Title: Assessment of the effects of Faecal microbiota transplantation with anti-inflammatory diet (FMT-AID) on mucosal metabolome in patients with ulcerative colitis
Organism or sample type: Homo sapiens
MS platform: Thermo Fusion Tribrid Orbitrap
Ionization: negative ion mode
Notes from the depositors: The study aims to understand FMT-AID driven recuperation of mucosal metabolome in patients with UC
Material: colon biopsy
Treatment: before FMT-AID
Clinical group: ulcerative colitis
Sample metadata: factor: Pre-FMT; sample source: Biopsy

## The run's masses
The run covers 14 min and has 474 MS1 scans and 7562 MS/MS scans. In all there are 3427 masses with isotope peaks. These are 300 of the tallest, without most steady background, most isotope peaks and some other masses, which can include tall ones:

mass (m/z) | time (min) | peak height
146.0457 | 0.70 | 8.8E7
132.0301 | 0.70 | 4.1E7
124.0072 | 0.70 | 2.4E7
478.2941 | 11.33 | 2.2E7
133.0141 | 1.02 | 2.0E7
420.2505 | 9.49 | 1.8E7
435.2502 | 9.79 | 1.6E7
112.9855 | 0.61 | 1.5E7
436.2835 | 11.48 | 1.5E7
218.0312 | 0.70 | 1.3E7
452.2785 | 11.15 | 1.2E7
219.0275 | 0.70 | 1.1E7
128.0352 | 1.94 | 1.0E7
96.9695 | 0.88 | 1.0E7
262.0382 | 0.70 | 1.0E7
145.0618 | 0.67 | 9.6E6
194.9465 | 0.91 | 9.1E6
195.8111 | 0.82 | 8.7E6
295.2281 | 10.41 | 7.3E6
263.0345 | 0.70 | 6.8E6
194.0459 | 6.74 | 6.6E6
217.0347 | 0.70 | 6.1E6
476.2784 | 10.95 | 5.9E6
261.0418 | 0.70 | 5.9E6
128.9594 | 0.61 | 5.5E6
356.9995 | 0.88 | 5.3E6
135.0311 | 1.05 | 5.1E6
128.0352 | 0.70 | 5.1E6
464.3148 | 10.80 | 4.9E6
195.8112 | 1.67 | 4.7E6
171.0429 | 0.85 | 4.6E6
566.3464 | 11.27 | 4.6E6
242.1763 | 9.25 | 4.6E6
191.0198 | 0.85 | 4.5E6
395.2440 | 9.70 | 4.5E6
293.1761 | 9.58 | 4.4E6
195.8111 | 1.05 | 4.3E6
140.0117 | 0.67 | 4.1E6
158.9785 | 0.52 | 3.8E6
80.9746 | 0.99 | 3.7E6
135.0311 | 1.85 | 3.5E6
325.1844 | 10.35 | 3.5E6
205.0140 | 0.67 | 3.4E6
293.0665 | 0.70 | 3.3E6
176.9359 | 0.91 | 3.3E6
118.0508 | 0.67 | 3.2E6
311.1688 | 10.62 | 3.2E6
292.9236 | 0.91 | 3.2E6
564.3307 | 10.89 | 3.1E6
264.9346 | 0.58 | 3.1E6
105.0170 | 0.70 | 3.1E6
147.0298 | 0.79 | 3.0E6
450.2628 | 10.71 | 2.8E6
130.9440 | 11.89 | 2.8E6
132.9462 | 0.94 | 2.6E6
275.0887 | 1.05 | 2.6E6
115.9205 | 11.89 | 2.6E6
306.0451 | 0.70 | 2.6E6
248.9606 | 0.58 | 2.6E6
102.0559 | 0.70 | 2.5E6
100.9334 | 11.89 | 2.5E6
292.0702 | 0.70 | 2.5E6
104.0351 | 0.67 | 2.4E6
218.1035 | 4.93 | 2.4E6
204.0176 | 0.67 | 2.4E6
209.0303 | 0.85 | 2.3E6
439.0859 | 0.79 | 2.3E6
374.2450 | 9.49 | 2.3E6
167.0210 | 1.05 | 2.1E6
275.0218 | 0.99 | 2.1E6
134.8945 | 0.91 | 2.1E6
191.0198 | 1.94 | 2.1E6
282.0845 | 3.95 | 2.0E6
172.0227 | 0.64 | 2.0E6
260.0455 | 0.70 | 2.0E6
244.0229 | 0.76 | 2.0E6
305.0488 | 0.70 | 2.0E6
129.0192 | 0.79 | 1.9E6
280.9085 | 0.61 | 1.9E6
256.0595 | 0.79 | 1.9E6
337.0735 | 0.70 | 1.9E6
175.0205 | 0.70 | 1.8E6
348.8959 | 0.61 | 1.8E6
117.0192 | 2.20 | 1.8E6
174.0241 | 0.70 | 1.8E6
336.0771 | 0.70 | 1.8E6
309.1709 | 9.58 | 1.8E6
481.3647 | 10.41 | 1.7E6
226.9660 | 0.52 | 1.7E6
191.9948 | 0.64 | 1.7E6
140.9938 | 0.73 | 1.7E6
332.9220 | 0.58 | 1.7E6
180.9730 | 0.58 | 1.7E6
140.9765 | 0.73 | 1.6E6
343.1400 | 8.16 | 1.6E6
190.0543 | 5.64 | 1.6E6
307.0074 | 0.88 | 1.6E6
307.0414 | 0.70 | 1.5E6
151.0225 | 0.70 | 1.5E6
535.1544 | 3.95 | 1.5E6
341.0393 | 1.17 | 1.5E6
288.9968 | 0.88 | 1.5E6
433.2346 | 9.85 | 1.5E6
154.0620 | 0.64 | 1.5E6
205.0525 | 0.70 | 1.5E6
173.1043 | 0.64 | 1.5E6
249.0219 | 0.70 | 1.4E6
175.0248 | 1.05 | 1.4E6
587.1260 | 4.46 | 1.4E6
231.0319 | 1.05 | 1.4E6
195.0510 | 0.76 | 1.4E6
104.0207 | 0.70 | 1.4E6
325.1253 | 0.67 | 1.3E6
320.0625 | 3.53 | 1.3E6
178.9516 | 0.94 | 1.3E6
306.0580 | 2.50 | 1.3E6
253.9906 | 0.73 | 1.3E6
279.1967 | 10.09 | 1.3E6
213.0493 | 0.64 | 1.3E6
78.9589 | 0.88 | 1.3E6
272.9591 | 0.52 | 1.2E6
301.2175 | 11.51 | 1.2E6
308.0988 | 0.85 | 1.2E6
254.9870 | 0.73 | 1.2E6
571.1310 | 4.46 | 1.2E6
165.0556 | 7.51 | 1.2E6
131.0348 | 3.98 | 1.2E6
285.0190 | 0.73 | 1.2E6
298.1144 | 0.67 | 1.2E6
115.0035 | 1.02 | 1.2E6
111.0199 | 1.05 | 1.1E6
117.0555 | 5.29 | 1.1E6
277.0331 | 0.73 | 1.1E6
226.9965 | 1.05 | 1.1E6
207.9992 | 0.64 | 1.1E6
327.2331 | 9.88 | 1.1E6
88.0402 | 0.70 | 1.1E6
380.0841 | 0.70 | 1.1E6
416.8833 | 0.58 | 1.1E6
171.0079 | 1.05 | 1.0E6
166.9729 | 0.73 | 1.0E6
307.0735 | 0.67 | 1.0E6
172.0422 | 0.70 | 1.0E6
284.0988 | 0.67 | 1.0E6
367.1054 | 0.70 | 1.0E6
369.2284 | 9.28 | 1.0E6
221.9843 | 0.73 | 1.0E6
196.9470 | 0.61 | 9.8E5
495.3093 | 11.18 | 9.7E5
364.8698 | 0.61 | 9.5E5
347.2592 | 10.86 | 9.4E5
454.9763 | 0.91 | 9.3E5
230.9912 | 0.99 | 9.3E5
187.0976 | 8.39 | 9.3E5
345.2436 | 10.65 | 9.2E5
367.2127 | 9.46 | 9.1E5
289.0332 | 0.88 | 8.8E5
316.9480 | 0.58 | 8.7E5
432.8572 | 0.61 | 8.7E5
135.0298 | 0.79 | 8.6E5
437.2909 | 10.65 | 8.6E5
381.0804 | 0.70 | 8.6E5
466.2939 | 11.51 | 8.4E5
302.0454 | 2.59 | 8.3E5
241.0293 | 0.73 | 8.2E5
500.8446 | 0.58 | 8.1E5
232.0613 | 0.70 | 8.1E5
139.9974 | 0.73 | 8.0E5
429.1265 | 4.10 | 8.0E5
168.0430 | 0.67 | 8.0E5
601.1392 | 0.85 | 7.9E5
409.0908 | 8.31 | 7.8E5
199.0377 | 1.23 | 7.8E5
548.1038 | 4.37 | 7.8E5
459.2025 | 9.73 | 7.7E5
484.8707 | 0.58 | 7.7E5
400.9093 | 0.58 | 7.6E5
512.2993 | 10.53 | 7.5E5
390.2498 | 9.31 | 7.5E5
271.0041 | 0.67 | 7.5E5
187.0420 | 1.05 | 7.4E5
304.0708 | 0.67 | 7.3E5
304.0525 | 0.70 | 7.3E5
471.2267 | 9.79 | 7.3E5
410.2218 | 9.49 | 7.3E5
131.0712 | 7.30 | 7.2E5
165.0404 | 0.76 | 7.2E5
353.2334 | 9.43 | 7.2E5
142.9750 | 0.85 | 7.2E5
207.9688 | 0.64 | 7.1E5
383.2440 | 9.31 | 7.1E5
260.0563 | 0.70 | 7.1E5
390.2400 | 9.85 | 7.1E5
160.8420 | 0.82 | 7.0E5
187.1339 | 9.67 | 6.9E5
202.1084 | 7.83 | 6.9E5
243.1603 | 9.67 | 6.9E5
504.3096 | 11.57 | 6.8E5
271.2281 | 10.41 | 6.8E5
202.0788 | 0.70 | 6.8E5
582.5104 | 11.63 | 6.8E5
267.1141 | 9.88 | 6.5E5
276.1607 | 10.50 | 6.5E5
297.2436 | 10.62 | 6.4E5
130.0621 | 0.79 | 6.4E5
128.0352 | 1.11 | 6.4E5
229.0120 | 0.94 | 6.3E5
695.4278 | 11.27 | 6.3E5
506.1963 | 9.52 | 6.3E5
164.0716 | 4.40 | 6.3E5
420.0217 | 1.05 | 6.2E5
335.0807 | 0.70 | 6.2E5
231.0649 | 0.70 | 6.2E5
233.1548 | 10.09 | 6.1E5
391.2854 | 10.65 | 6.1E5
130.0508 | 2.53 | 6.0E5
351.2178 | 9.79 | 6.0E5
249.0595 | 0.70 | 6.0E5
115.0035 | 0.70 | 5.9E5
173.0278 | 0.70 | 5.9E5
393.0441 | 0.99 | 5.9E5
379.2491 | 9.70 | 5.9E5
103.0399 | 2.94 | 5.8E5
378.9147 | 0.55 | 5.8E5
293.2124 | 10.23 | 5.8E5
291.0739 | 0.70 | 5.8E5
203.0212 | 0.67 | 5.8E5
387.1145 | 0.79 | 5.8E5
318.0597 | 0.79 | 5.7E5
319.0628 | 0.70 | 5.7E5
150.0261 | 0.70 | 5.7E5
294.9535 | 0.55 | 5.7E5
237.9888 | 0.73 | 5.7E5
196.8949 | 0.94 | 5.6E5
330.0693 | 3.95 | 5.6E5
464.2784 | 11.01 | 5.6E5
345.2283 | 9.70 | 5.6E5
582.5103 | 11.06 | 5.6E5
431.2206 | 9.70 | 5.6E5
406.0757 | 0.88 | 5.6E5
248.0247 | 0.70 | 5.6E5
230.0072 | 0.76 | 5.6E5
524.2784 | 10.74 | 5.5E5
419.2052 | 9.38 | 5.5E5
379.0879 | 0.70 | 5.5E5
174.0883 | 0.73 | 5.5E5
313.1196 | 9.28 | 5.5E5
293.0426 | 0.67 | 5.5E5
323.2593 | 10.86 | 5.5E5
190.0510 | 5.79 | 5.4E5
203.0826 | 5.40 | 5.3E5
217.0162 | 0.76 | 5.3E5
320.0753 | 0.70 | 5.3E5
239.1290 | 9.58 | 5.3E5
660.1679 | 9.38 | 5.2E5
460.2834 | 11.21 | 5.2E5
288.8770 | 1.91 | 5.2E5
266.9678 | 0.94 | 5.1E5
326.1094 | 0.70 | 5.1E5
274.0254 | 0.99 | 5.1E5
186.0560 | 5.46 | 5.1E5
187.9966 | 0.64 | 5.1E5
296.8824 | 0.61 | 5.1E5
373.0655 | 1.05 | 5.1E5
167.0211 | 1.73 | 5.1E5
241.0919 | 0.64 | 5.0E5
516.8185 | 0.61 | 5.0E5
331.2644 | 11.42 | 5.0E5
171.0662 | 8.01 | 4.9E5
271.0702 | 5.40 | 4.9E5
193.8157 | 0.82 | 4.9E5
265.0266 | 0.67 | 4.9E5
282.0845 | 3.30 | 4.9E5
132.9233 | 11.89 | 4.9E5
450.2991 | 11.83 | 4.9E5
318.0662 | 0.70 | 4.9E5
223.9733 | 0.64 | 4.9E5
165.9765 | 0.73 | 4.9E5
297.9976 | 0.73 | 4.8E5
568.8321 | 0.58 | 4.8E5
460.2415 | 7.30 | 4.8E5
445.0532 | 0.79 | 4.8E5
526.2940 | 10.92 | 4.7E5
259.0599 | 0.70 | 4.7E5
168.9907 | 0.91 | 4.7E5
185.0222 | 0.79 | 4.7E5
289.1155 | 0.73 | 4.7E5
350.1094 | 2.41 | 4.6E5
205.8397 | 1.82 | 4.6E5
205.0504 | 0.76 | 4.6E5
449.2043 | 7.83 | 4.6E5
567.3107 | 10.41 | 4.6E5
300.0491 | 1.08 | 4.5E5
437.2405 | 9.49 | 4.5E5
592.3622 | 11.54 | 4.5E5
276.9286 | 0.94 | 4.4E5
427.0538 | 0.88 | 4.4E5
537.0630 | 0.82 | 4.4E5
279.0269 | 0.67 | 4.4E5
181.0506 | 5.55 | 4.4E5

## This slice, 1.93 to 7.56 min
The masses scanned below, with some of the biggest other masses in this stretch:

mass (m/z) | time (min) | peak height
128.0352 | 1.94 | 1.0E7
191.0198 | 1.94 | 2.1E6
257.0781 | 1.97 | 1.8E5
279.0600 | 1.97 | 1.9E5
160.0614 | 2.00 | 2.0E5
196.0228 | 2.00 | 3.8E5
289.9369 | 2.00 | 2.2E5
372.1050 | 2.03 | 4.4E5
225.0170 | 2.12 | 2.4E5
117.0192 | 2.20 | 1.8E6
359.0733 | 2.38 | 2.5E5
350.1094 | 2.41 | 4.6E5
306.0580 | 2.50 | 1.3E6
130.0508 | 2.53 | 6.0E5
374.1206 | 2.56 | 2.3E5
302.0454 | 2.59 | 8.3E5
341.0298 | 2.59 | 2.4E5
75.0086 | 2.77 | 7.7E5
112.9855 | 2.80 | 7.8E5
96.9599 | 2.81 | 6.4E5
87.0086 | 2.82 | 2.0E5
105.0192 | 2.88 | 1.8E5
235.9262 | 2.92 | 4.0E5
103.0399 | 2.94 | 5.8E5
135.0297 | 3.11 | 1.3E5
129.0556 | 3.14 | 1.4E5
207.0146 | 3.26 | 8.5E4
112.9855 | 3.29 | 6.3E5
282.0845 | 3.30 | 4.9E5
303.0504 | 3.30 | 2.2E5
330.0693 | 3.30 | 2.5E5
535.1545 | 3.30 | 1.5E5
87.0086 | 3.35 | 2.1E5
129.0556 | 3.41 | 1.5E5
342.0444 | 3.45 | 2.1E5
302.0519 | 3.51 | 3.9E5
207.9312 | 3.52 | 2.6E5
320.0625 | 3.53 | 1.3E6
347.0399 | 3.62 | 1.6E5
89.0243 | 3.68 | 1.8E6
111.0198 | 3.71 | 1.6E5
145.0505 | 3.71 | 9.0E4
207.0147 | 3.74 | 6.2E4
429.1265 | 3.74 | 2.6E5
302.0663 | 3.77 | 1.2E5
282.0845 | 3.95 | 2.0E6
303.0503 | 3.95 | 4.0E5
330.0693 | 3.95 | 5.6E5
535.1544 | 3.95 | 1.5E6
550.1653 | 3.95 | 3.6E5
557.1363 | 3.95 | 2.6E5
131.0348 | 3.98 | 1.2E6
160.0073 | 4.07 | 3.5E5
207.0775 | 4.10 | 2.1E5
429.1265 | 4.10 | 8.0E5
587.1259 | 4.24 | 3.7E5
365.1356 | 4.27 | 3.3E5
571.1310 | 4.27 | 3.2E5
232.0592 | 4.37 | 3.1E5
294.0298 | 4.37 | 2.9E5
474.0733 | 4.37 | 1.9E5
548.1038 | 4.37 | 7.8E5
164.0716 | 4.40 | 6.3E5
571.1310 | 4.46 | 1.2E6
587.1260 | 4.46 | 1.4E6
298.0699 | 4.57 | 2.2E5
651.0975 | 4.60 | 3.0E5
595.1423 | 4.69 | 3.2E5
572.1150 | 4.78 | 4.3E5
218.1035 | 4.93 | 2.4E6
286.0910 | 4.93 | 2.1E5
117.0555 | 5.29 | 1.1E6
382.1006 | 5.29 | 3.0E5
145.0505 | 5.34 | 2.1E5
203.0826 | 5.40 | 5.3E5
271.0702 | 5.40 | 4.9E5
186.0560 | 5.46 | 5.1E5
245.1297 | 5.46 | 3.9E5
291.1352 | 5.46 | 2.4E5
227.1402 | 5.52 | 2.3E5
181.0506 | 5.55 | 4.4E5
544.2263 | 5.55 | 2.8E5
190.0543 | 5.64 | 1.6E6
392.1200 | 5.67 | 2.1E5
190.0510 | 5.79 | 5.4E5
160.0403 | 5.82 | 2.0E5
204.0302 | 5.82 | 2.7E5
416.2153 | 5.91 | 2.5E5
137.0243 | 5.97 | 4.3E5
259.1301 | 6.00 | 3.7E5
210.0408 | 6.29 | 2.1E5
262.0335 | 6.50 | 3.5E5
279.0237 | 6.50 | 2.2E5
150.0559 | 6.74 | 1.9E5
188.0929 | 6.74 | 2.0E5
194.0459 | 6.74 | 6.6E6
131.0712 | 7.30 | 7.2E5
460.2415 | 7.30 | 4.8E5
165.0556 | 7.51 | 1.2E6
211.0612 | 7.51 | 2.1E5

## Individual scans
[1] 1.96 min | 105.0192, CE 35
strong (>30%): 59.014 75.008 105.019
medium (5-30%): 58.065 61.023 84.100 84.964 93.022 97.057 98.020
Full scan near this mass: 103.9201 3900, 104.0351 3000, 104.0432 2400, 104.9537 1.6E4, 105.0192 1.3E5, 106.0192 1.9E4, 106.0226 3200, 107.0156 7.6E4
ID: Ion formula probably C3H5O4-.
Fragment ions:
  105.019 C3H5O4- (precursor)
  75.008 C2H3O3- (loss of CH2O)
  59.014 C2H3O2- (loss of CH2O2)

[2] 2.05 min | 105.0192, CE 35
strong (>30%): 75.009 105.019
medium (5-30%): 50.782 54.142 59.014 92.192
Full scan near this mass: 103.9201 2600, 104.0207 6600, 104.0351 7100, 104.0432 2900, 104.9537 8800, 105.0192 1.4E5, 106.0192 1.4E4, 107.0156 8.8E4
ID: Composition C3H5O4-; not identified further.
Fragment ions:
  105.019 C3H5O4- (precursor)
  75.009 C2H3O3- (loss of CH2O)
  59.014 C2H3O2- (loss of CH2O2)

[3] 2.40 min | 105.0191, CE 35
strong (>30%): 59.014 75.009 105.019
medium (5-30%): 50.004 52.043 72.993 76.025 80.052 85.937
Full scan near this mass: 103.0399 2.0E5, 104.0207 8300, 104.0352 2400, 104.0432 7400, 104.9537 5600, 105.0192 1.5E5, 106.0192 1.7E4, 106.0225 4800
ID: Composition C3H5O4-; not identified further. Likely class: Organooxygen compounds.
Fragment ions:
  105.019 C3H5O4- (precursor)
  75.009 C2H3O3- (loss of CH2O)
  72.993 C2HO3- (loss of CH4O)
  59.014 C2H3O2- (loss of CH2O2)

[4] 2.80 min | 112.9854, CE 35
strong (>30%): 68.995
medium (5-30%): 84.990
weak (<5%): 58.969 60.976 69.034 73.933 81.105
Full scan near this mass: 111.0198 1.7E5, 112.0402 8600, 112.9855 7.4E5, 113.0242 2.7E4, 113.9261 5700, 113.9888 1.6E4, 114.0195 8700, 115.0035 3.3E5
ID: [M-H]- of C2HF3O2, probably Trifluoroacetic acid, O=C(O)C(F)(F)F. Likely class: Carboxylic acids and derivatives.
Fragment ions:
  84.990 CF3O- (loss of CO)
  68.995 CF3- (loss of CO2)
Ranked candidates for C2HF3O2 [M-H]-:
  81% Trifluoroacetic acid, O=C(O)C(F)(F)F
  19% something else

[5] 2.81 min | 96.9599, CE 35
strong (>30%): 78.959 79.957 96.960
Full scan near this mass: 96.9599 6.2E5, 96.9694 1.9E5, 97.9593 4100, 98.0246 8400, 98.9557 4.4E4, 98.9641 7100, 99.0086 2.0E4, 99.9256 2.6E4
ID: Ion formula probably HO4S-. May be an in-source fragment.

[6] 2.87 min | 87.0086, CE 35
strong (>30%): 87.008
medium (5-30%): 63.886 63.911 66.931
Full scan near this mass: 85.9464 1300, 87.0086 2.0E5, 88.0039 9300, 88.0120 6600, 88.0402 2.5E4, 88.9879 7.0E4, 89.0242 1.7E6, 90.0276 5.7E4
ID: Ion formula probably C3H3O3-. Another ion of the same compound would help confirm this.

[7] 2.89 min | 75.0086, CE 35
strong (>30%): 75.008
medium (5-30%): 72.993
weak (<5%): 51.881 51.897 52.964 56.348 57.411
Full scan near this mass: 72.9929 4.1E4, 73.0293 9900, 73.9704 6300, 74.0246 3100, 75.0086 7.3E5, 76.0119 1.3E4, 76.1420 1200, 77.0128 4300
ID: Ion formula probably C2H3O3-. May be an in-source fragment.

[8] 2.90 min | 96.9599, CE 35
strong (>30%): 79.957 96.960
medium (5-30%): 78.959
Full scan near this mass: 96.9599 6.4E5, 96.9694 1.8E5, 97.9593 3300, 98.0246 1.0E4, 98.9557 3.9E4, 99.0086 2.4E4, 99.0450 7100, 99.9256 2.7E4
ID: Composition HO4S-; not identified further. May be an in-source fragment.

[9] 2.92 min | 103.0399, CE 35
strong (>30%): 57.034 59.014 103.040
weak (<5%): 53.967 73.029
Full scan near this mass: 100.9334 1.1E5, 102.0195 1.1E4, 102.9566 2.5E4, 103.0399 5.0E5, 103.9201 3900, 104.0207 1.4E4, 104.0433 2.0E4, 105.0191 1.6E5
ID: Composition C4H7O3-; not identified further.
Fragment ions:
  103.040 C4H7O3- (precursor)
  73.029 C3H5O2- (loss of CH2O)
  59.014 C2H3O2- (loss of C2H4O)
  57.034 C3H5O- (loss of CH2O2)

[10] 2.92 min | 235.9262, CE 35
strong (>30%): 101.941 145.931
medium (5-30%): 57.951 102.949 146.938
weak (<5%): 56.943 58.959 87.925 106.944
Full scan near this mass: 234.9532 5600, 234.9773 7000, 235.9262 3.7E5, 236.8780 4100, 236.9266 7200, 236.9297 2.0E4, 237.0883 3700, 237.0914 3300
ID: Reads as inorganic or metal-containing ion.

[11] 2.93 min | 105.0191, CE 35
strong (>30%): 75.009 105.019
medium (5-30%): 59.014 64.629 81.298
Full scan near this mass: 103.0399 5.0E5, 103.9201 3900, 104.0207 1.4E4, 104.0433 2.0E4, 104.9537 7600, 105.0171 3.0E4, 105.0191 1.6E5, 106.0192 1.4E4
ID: Composition C3H5O4-; not identified further. Likely class: Organooxygen compounds.
Fragment ions:
  105.019 C3H5O4- (precursor)
  75.009 C2H3O3- (loss of CH2O)
  59.014 C2H3O2- (loss of CH2O2)

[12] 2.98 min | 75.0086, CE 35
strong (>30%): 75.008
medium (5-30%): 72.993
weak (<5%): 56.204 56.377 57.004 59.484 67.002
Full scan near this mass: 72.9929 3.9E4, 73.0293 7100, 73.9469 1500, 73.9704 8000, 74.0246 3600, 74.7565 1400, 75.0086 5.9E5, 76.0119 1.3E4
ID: Ion formula probably C2H3O3-.

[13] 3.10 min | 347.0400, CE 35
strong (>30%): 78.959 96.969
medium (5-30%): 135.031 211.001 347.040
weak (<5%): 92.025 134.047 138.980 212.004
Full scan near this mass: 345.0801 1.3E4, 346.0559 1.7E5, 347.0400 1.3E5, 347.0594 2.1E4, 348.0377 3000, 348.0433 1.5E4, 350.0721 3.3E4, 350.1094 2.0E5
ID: Putatively Inosine-5'-monophosphate (C10H13N4O8P, [M-H]-): O=c1[nH]cnc2c1ncn2C1OC(COP(=O)(O)O)C(O)C1O A positional isomer or stereoisomer could give the same spectrum.
Fragment ions:
  347.040 C10H12N4O8P- (precursor)
  211.001 C5H8O7P- (loss of C5H4N4O)
  135.031 C5H3N4O-
  96.969 H2O4P- dihydrogen phosphate
  92.025 C4H2N3-
  78.959 O3P- metaphosphate

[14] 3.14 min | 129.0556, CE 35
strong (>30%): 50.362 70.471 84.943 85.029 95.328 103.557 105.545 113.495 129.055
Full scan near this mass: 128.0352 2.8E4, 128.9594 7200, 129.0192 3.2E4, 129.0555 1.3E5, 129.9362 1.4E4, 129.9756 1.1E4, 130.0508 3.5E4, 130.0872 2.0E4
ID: Ion formula probably C6H9O3-. A better scan would help confirm this. Much of the strong signal is not assigned to this ion.

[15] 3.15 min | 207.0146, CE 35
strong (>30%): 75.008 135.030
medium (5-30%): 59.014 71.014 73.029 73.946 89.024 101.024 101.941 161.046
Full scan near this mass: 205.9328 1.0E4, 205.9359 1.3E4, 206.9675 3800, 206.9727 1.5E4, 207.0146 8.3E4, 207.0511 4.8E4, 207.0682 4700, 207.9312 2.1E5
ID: Ion C6H7O8-, likely [M-H]- of C6H8O8; structure open.
Fragment ions:
  135.030 C4H7O5- (loss of C2O3)
  101.024 C4H5O3- (loss of C2H2O5)
  89.024 C3H5O3- (loss of C3H2O5)
  75.008 C2H3O3- (loss of C4H4O5)
  73.029 C3H5O2- (loss of C3H2O6)
  71.014 C3H3O2- (loss of C3H4O6)
  59.014 C2H3O2- (loss of C4H4O6)
Ranked candidates for C6H8O8 [M-H]-:
  37% 3,4-dihydroxy-2-oxalooxybutanoic acid, O=C(O)C(=O)OC(C(=O)O)C(O)CO
  7% 2,3-dihydroxy-4-oxalooxybutanoic acid, O=C(O)C(=O)OCC(O)C(O)C(=O)O (in silico)
  3% 2,4-dihydroxy-3-oxalooxybutanoic acid, O=C(O)C(=O)OC(CO)C(O)C(=O)O (in silico)
  53% something else

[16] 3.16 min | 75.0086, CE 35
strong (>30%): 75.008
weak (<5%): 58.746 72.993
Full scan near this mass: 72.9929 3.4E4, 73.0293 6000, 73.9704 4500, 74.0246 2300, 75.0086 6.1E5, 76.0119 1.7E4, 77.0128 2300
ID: Composition C2H3O3-; not identified further. A better scan would help confirm this.

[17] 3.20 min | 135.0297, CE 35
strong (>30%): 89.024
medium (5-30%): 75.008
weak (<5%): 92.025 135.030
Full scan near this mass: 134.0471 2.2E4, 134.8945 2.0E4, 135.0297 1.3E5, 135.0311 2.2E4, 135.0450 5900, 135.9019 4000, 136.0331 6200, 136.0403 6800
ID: Composition C4H7O5-; not identified further. May be an in-source fragment.
Fragment ions:
  135.030 C4H7O5- (precursor)
  89.024 C3H5O3- (loss of CH2O2)
  75.008 C2H3O3- (loss of C2H4O2)

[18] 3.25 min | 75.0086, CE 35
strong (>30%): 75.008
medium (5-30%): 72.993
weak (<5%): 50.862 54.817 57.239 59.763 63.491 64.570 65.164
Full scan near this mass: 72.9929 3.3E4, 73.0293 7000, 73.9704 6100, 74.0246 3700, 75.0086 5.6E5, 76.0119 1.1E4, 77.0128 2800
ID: Composition C2H3O3-; not identified further. A better scan would help confirm this.

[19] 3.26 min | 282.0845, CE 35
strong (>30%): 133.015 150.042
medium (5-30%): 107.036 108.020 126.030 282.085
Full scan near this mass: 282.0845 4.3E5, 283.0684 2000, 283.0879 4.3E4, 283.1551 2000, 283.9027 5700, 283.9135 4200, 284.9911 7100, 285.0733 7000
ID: Neutral formula C10H13N5O5 ([M-H]-); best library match Guanosine, SMILES N=c1nc(O)c2ncn(C3OC(CO)C(O)C3O)c2[nH]1. Class: Nucleosides, nucleotides, and analogues > Purine nucleosides.
Fragment ions:
  282.085 C10H12N5O5- (precursor)
  150.042 C5H4N5O- (loss of C5H8O4)
  126.030 C4H4N3O2- (loss of C6H8N2O3)
  108.020 C4H2N3O- (loss of C6H10N2O4)
  107.036 C4H3N4- (loss of C6H9NO5)

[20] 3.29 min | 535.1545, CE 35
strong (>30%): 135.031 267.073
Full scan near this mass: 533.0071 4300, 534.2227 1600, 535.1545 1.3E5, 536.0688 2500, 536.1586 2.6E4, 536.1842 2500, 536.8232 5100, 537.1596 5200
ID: Composition C20H23N8O10-; not identified further. Likely class: Purine nucleosides.
Fragment ions:
  135.031 C5H3N4O-

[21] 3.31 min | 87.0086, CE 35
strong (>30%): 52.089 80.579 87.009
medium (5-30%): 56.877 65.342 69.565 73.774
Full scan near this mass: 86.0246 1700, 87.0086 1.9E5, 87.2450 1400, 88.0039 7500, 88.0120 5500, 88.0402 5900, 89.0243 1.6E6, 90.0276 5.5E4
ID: Ion formula probably C3H3O3-. Another ion of the same compound would help confirm this. Much of the strong signal is not assigned to this ion.

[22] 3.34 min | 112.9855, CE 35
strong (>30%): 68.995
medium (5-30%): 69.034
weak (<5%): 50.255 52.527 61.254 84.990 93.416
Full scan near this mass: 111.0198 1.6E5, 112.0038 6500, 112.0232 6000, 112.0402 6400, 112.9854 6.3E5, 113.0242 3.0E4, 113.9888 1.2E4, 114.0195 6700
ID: [M-H]- of C2HF3O2, probably Trifluoroacetic acid, O=C(O)C(F)(F)F. Likely class: Carboxylic acids and derivatives.
Fragment ions:
  84.990 CF3O- (loss of CO)
  68.995 CF3- (loss of CO2)
Ranked candidates for C2HF3O2 [M-H]-:
  81% Trifluoroacetic acid, O=C(O)C(F)(F)F
  19% something else

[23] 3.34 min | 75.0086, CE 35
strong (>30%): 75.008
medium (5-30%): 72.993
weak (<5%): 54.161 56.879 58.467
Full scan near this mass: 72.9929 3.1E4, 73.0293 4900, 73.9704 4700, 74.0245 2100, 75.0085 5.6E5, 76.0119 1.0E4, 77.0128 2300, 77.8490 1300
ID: Composition C2H3O3-; not identified further. A better scan would help confirm this.

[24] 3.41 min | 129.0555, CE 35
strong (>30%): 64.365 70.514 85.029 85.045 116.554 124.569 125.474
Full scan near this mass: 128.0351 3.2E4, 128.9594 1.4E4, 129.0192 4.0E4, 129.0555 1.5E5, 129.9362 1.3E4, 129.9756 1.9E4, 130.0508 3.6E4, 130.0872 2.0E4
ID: Ion formula probably C6H9O3-. A better scan would help confirm this. Much of the strong signal is not assigned to this ion.

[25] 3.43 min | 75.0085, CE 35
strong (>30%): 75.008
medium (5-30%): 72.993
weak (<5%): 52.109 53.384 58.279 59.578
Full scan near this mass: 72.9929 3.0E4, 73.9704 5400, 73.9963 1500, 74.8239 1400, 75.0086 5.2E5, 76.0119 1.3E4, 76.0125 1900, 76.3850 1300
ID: Composition C2H3O3-; not identified further. A better scan would help confirm this.

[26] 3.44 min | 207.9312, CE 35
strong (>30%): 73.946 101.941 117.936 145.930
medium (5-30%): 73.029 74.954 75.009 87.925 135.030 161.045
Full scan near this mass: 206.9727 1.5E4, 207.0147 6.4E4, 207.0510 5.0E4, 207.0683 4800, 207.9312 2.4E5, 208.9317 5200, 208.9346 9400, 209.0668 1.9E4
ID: Reads as inorganic or metal-containing ion.

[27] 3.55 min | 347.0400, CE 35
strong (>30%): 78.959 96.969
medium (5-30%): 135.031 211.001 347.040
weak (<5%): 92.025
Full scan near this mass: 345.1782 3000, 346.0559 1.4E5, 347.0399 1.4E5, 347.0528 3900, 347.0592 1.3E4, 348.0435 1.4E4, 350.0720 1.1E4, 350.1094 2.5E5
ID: [M-H]-, C10H13N4O8P, O=c1[nH]cnc2c1ncn2C1OC(COP(=O)(O)O)C(O)C1O, Inosine-5'-monophosphate [level 2]. Belongs to Nucleosides, nucleotides, and analogues / Purine nucleotides.
Fragment ions:
  347.040 C10H12N4O8P- (precursor)
  211.001 C5H8O7P- (loss of C5H4N4O)
  135.031 C5H3N4O-
  96.969 H2O4P- dihydrogen phosphate
  92.025 C4H2N3-
  78.959 O3P- metaphosphate

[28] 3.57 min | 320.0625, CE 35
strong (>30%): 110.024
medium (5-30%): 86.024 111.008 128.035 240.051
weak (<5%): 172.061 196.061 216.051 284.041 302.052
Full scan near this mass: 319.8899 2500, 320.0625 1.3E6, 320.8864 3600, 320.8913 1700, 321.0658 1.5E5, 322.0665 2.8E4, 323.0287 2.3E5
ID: Ion C11H14NO10-, likely [M-H]- of C11H15NO10; structure open. Likely class: Carboxylic acids and derivatives.
Fragment ions:
  240.051 C10H10NO6- (loss of CH4O4)
  128.035 C5H6NO3- (loss of C6H8O7)
  111.008 C5H3O3-
  110.024 C5H4NO2-
  86.024 C3H4NO2-
Ranked candidates for C11H15NO10 [M-H]-:
  47% O=C(O)CCC(NC(=O)CC(O)(CC(=O)O)C(=O)O)C(=O)O
  30% O=C(O)CCC(NC(=O)C(O)(CC(=O)O)CC(=O)O)C(=O)O
  23% something else

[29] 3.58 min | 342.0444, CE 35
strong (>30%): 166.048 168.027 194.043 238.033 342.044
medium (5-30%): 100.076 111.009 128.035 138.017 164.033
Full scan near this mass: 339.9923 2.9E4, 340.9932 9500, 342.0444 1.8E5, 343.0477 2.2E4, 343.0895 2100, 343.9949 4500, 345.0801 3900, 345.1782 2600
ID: Appears at about the same time as scan 28, and the two masses fit one molecule, C11H15NO10, as [M-H]- there and [M+Na-2H]- here. That would make the ion C11H13NNaO10-.
Fragment ions:
  342.044 C11H13NNaO10- (precursor)
  238.033 C8H9NNaO6- (loss of C3H4O4)
  194.043 C7H9NNaO4- (loss of C4H4O6)
  168.027 C5H7NNaO4- (loss of C6H6O6)
  166.048 C6H9NNaO3- (loss of C5H4O7)
  164.033 C6H7NNaO3- (loss of C5H6O7)
  138.017 C4H5NNaO3-
  128.035 C5H6NO3-
  111.009 C5H3O3-
  100.076 C5H10NO-

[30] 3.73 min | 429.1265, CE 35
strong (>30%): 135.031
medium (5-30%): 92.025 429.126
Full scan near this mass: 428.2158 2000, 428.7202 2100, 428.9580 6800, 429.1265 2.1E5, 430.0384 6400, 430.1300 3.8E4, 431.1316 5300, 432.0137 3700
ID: Tentatively O=c1[nH]cnc2c1ncn2C1OC(CO)C(OC2OC(CO)C(O)C(O)C2O)C1O or a related isomer (C16H22N4O10, [M-H]-). Likely class: Purine nucleosides.
Fragment ions:
  429.126 C16H21N4O10- (precursor)
  135.031 C5H3N4O-
  92.025 C4H2N3-
Ranked candidates for C16H22N4O10 [M-H]-:
  14% O=c1[nH]cnc2c1ncn2C1OC(CO)C(OC2OC(CO)C(O)C(O)C2O)C1O
  86% something else

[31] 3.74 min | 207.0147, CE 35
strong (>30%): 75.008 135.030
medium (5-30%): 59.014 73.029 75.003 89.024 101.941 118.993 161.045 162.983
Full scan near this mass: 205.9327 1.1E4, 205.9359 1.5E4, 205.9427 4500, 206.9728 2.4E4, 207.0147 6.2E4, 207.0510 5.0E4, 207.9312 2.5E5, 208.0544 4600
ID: Ion C6H7O8-, likely [M-H]- of C6H8O8; structure open.
Fragment ions:
  135.030 C4H7O5- (loss of C2O3)
  89.024 C3H5O3- (loss of C3H2O5)
  75.008 C2H3O3- (loss of C4H4O5)
  73.029 C3H5O2- (loss of C3H2O6)
  59.014 C2H3O2- (loss of C4H4O6)
Ranked candidates for C6H8O8 [M-H]-:
  37% 3,4-dihydroxy-2-oxalooxybutanoic acid, O=C(O)C(=O)OC(C(=O)O)C(O)CO
  7% 2,3-dihydroxy-4-oxalooxybutanoic acid, O=C(O)C(=O)OCC(O)C(O)C(=O)O (in silico)
  3% 2,4-dihydroxy-3-oxalooxybutanoic acid, O=C(O)C(=O)OC(CO)C(O)C(=O)O (in silico)
  53% something else

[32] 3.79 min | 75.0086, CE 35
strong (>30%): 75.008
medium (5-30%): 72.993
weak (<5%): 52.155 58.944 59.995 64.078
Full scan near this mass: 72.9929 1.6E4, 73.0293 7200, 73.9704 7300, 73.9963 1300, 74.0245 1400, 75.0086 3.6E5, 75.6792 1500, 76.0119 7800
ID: Ion formula probably C2H3O3-.

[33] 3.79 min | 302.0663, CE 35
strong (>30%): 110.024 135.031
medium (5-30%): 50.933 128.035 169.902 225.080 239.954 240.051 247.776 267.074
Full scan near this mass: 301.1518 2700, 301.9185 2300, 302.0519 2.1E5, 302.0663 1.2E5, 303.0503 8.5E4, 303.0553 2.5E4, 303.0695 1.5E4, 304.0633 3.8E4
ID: Ion C10H13ClN5O4-, likely [M+Cl]- of C10H13N5O4; structure open. Another ion of the same compound would help confirm this. The spectrum may be mixed.
Fragment ions:
  135.031 C5H3N4O- (loss of C5H10ClNO3)
  128.035 C5H6NO3- (loss of C5H7ClN4O)
  110.024 C5H4NO2- (loss of C5H9ClN4O2)

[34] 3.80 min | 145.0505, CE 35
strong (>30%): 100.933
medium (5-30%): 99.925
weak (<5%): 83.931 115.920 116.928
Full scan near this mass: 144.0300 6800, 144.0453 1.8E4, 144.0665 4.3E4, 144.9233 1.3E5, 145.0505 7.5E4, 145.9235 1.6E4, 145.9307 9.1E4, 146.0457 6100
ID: Composition C6H9O4-; not identified further. Much of the strong signal is not assigned to this ion. The spectrum may be mixed.

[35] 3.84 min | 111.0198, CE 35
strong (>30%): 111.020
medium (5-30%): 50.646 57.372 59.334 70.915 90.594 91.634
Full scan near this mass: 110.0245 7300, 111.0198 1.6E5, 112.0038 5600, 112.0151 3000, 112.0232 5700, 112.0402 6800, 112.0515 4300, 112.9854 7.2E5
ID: Composition C4H3N2O2-; not identified further. May be an in-source fragment.

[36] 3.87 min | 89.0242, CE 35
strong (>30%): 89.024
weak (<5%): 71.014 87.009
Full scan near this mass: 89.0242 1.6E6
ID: Ion C3H5O3-, likely [M-H]- of C3H6O3; structure open.
Fragment ions:
  89.024 C3H5O3- (precursor)
  71.014 C3H3O2- (loss of H2O)
Ranked candidates for C3H6O3 [M-H]-:
  49% Lactic acid, CC(O)C(=O)O
  8% Dihydroxyacetone, O=C(CO)CO
  43% something else

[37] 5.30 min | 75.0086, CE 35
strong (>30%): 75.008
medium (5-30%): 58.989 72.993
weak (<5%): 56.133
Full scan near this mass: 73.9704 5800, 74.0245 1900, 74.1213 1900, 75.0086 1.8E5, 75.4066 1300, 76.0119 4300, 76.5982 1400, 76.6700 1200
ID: Composition C2H3O3-; not identified further. A better scan would help confirm this.

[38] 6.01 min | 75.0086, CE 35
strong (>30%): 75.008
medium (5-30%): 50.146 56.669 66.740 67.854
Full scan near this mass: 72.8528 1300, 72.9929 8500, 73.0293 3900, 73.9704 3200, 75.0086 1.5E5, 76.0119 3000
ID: Composition C2H3O3-; not identified further. A better scan would help confirm this.

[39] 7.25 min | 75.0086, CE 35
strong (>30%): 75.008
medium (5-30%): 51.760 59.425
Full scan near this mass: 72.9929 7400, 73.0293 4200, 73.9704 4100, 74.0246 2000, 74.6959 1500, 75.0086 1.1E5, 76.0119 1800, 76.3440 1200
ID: Composition C2H3O3-; not identified further. A better scan would help confirm this.

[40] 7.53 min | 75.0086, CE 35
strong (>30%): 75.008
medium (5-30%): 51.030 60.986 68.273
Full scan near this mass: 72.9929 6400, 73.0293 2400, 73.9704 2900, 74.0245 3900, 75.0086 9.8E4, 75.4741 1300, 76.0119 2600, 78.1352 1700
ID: Composition C2H3O3-; not identified further. A better scan would help confirm this.

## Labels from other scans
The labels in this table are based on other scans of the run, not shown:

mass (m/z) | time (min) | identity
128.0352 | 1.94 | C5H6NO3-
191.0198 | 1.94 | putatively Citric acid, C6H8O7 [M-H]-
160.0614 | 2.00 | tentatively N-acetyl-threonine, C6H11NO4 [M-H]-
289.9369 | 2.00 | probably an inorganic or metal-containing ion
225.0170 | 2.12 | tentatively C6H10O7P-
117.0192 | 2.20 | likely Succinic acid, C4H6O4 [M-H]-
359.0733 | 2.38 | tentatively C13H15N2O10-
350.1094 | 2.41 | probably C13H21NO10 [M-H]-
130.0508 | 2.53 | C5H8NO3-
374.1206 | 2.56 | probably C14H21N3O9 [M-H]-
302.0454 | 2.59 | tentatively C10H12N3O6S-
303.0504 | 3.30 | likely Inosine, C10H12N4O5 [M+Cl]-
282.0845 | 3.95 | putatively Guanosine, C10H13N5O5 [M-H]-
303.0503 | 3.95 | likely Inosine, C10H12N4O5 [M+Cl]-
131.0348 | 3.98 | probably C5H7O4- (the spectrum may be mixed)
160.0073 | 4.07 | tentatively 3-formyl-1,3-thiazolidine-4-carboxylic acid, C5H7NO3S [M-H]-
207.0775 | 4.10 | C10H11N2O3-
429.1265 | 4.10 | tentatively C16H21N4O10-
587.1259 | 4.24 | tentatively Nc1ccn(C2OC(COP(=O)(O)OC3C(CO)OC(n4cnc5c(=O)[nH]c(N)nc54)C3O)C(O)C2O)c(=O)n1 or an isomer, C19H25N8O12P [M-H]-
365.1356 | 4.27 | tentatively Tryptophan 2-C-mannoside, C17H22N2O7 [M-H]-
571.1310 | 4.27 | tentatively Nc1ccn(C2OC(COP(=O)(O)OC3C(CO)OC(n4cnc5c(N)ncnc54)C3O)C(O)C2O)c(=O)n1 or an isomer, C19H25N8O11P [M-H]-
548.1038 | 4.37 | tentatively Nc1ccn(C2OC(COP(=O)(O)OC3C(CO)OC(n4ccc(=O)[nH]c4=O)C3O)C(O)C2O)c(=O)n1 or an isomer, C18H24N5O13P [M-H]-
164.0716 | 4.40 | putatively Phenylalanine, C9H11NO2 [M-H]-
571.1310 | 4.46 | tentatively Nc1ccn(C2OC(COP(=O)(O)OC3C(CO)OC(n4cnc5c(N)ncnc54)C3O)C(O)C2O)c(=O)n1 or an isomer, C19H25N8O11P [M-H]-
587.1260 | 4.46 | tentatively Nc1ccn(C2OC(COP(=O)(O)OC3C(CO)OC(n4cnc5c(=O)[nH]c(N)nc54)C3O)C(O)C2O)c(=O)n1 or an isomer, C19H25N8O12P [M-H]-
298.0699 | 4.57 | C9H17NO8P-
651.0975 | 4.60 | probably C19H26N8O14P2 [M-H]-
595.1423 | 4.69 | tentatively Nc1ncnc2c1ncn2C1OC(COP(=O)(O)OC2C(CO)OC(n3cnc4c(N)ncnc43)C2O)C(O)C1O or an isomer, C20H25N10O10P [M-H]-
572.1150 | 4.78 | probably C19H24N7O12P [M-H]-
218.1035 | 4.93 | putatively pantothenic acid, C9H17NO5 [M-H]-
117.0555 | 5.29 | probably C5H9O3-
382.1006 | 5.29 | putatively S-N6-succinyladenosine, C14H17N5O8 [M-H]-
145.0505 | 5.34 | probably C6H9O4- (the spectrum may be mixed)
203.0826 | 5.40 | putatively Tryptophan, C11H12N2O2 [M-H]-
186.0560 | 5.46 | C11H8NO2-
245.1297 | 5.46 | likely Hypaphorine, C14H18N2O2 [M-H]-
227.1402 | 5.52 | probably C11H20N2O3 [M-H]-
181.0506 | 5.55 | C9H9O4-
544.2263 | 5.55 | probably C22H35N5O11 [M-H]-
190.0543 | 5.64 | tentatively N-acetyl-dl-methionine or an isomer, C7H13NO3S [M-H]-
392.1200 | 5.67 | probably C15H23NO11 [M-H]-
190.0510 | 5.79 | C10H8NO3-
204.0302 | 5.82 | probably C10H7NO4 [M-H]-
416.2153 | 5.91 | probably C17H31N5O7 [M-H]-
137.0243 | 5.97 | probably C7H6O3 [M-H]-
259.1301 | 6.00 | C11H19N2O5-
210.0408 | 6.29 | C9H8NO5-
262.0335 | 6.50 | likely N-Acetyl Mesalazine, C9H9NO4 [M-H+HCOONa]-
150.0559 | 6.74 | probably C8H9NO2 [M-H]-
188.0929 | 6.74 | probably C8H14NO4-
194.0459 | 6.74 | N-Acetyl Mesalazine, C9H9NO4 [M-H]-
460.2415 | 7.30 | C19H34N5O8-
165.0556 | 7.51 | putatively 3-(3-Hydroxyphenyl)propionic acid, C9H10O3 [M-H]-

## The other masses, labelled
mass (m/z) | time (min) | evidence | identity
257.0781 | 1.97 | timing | probably [2M-H]- of the molecule that gives 128.0352 (C5H7NO3)
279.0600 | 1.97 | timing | probably [2M+Na-2H]- of the molecule that gives 128.0352 (C5H7NO3)
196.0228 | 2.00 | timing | probably [M-H+HCOONa]- of the molecule that gives 128.0352 (C5H7NO3)
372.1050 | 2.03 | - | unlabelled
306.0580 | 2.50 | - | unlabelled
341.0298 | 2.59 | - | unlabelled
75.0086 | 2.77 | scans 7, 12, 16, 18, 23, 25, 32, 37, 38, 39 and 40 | tentatively C2H3O3-
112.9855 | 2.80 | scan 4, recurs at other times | likely Trifluoroacetic acid, C2HF3O2 [M-H]-, usually a lab contaminant (perhaps background, or a peak's tail)
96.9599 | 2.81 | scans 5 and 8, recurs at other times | tentatively HO4S- (perhaps background, or a peak's tail)
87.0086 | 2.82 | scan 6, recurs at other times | tentatively C3H3O3- (perhaps background, or a peak's tail)
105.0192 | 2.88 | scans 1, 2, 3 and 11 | tentatively C3H5O4-
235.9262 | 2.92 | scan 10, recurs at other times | probably an inorganic or metal-containing ion (perhaps background, or a peak's tail)
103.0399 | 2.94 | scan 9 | C4H7O3-
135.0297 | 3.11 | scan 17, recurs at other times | C4H7O5- (perhaps background, or a peak's tail)
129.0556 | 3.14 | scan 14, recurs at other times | tentatively C6H9O3- (the spectrum may be mixed) (perhaps background, or a peak's tail)
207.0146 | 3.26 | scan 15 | probably C6H8O8 [M-H]-
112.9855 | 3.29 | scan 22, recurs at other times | likely Trifluoroacetic acid, C2HF3O2 [M-H]-, usually a lab contaminant (perhaps background, or a peak's tail)
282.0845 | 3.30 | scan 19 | putatively Guanosine, C10H13N5O5 [M-H]-
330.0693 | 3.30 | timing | probably [M+NO3]- of the molecule that gives 303.0504 (likely Inosine)
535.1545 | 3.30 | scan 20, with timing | probably [2M-H]- of the molecule that gives 303.0504 (likely Inosine)
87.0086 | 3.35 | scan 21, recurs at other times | tentatively C3H3O3- (the spectrum may be mixed) (perhaps background, or a peak's tail)
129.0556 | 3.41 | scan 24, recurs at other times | tentatively C6H9O3- (the spectrum may be mixed) (perhaps background, or a peak's tail)
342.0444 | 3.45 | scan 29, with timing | probably [M+Na-2H]- of the molecule that gives 320.0625 (C11H15NO10)
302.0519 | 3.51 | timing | probably [M-H-H2O]- of the molecule that gives 320.0625 (C11H15NO10)
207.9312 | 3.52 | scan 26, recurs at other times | probably an inorganic or metal-containing ion (perhaps background, or a peak's tail)
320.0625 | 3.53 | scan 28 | probably C11H15NO10 [M-H]-
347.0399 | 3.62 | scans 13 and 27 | putatively Inosine-5'-monophosphate, C10H13N4O8P [M-H]-
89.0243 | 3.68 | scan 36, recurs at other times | probably C3H6O3 [M-H]- (perhaps background, or a peak's tail)
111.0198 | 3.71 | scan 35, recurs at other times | probably C4H3N2O2- (perhaps background, or a peak's tail)
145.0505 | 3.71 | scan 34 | probably C6H9O4- (the spectrum may be mixed)
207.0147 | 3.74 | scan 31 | probably C6H8O8 [M-H]-
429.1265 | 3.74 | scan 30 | tentatively O=c1[nH]cnc2c1ncn2C1OC(CO)C(OC2OC(CO)C(O)C(O)C2O)C1O or an isomer, C16H22N4O10 [M-H]-
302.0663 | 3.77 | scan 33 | probably C10H13N5O4 [M+Cl]- (the spectrum may be mixed)
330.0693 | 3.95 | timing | probably [M+NO3]- of the molecule that gives 303.0503 (likely Inosine)
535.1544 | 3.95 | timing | probably [2M-H]- of the molecule that gives 303.0503 (likely Inosine)
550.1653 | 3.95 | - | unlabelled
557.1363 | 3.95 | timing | probably [2M+Na-2H]- of the molecule that gives 303.0503 (likely Inosine)
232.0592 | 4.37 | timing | probably [M-H+HCOONa]- of the molecule that gives 164.0716 (putatively Phenylalanine)
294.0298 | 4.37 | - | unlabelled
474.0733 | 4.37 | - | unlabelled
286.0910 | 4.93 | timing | probably [M-H+HCOONa]- of the molecule that gives 218.1035 (putatively pantothenic acid)
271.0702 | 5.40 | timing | probably [M-H+HCOONa]- of the molecule that gives 203.0826 (putatively Tryptophan)
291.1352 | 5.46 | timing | probably [M+HCOO]- of the molecule that gives 245.1297 (likely Hypaphorine)
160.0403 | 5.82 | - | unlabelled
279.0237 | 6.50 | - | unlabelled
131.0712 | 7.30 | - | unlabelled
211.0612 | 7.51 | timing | probably [M+HCOO]- of the molecule that gives 165.0556 (putatively 3-(3-Hydroxyphenyl)propionic acid)

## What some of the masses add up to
- At 1.94 min, 4 masses probably come from one molecule, C5H7NO3: 128.0352 [M-H]-, 196.0228 [M-H+HCOONa]-, 257.0781 [2M-H]- and 279.0600 [2M+Na-2H]-.
- At 3.30 min, 3 masses probably come from one molecule, likely Inosine (C10H12N4O5): 303.0504 [M+Cl]-, 330.0693 [M+NO3]- and 535.1545 [2M-H]-.
- At 3.53 min, 3 masses probably come from one molecule, C11H15NO10: 320.0625 [M-H]-, 342.0444 [M+Na-2H]- and 302.0519 [M-H-H2O]-.
- At 3.95 min, 4 masses probably come from one molecule, likely Inosine (C10H12N4O5): 303.0503 [M+Cl]-, 330.0693 [M+NO3]-, 535.1544 [2M-H]- and 557.1363 [2M+Na-2H]-.
- At 4.40 min, 2 masses probably come from one molecule, putatively Phenylalanine (C9H11NO2): 164.0716 [M-H]- and 232.0592 [M-H+HCOONa]-.
- At 4.93 min, 2 masses probably come from one molecule, putatively pantothenic acid (C9H17NO5): 218.1035 [M-H]- and 286.0910 [M-H+HCOONa]-.
- At 5.40 min, 2 masses probably come from one molecule, putatively Tryptophan (C11H12N2O2): 203.0826 [M-H]- and 271.0702 [M-H+HCOONa]-.
- At 5.46 min, 2 masses probably come from one molecule, likely Hypaphorine (C14H18N2O2): 245.1297 [M-H]- and 291.1352 [M+HCOO]-.
- At 7.51 min, 2 masses probably come from one molecule, putatively 3-(3-Hydroxyphenyl)propionic acid (C9H10O3): 165.0556 [M-H]- and 211.0612 [M+HCOO]-.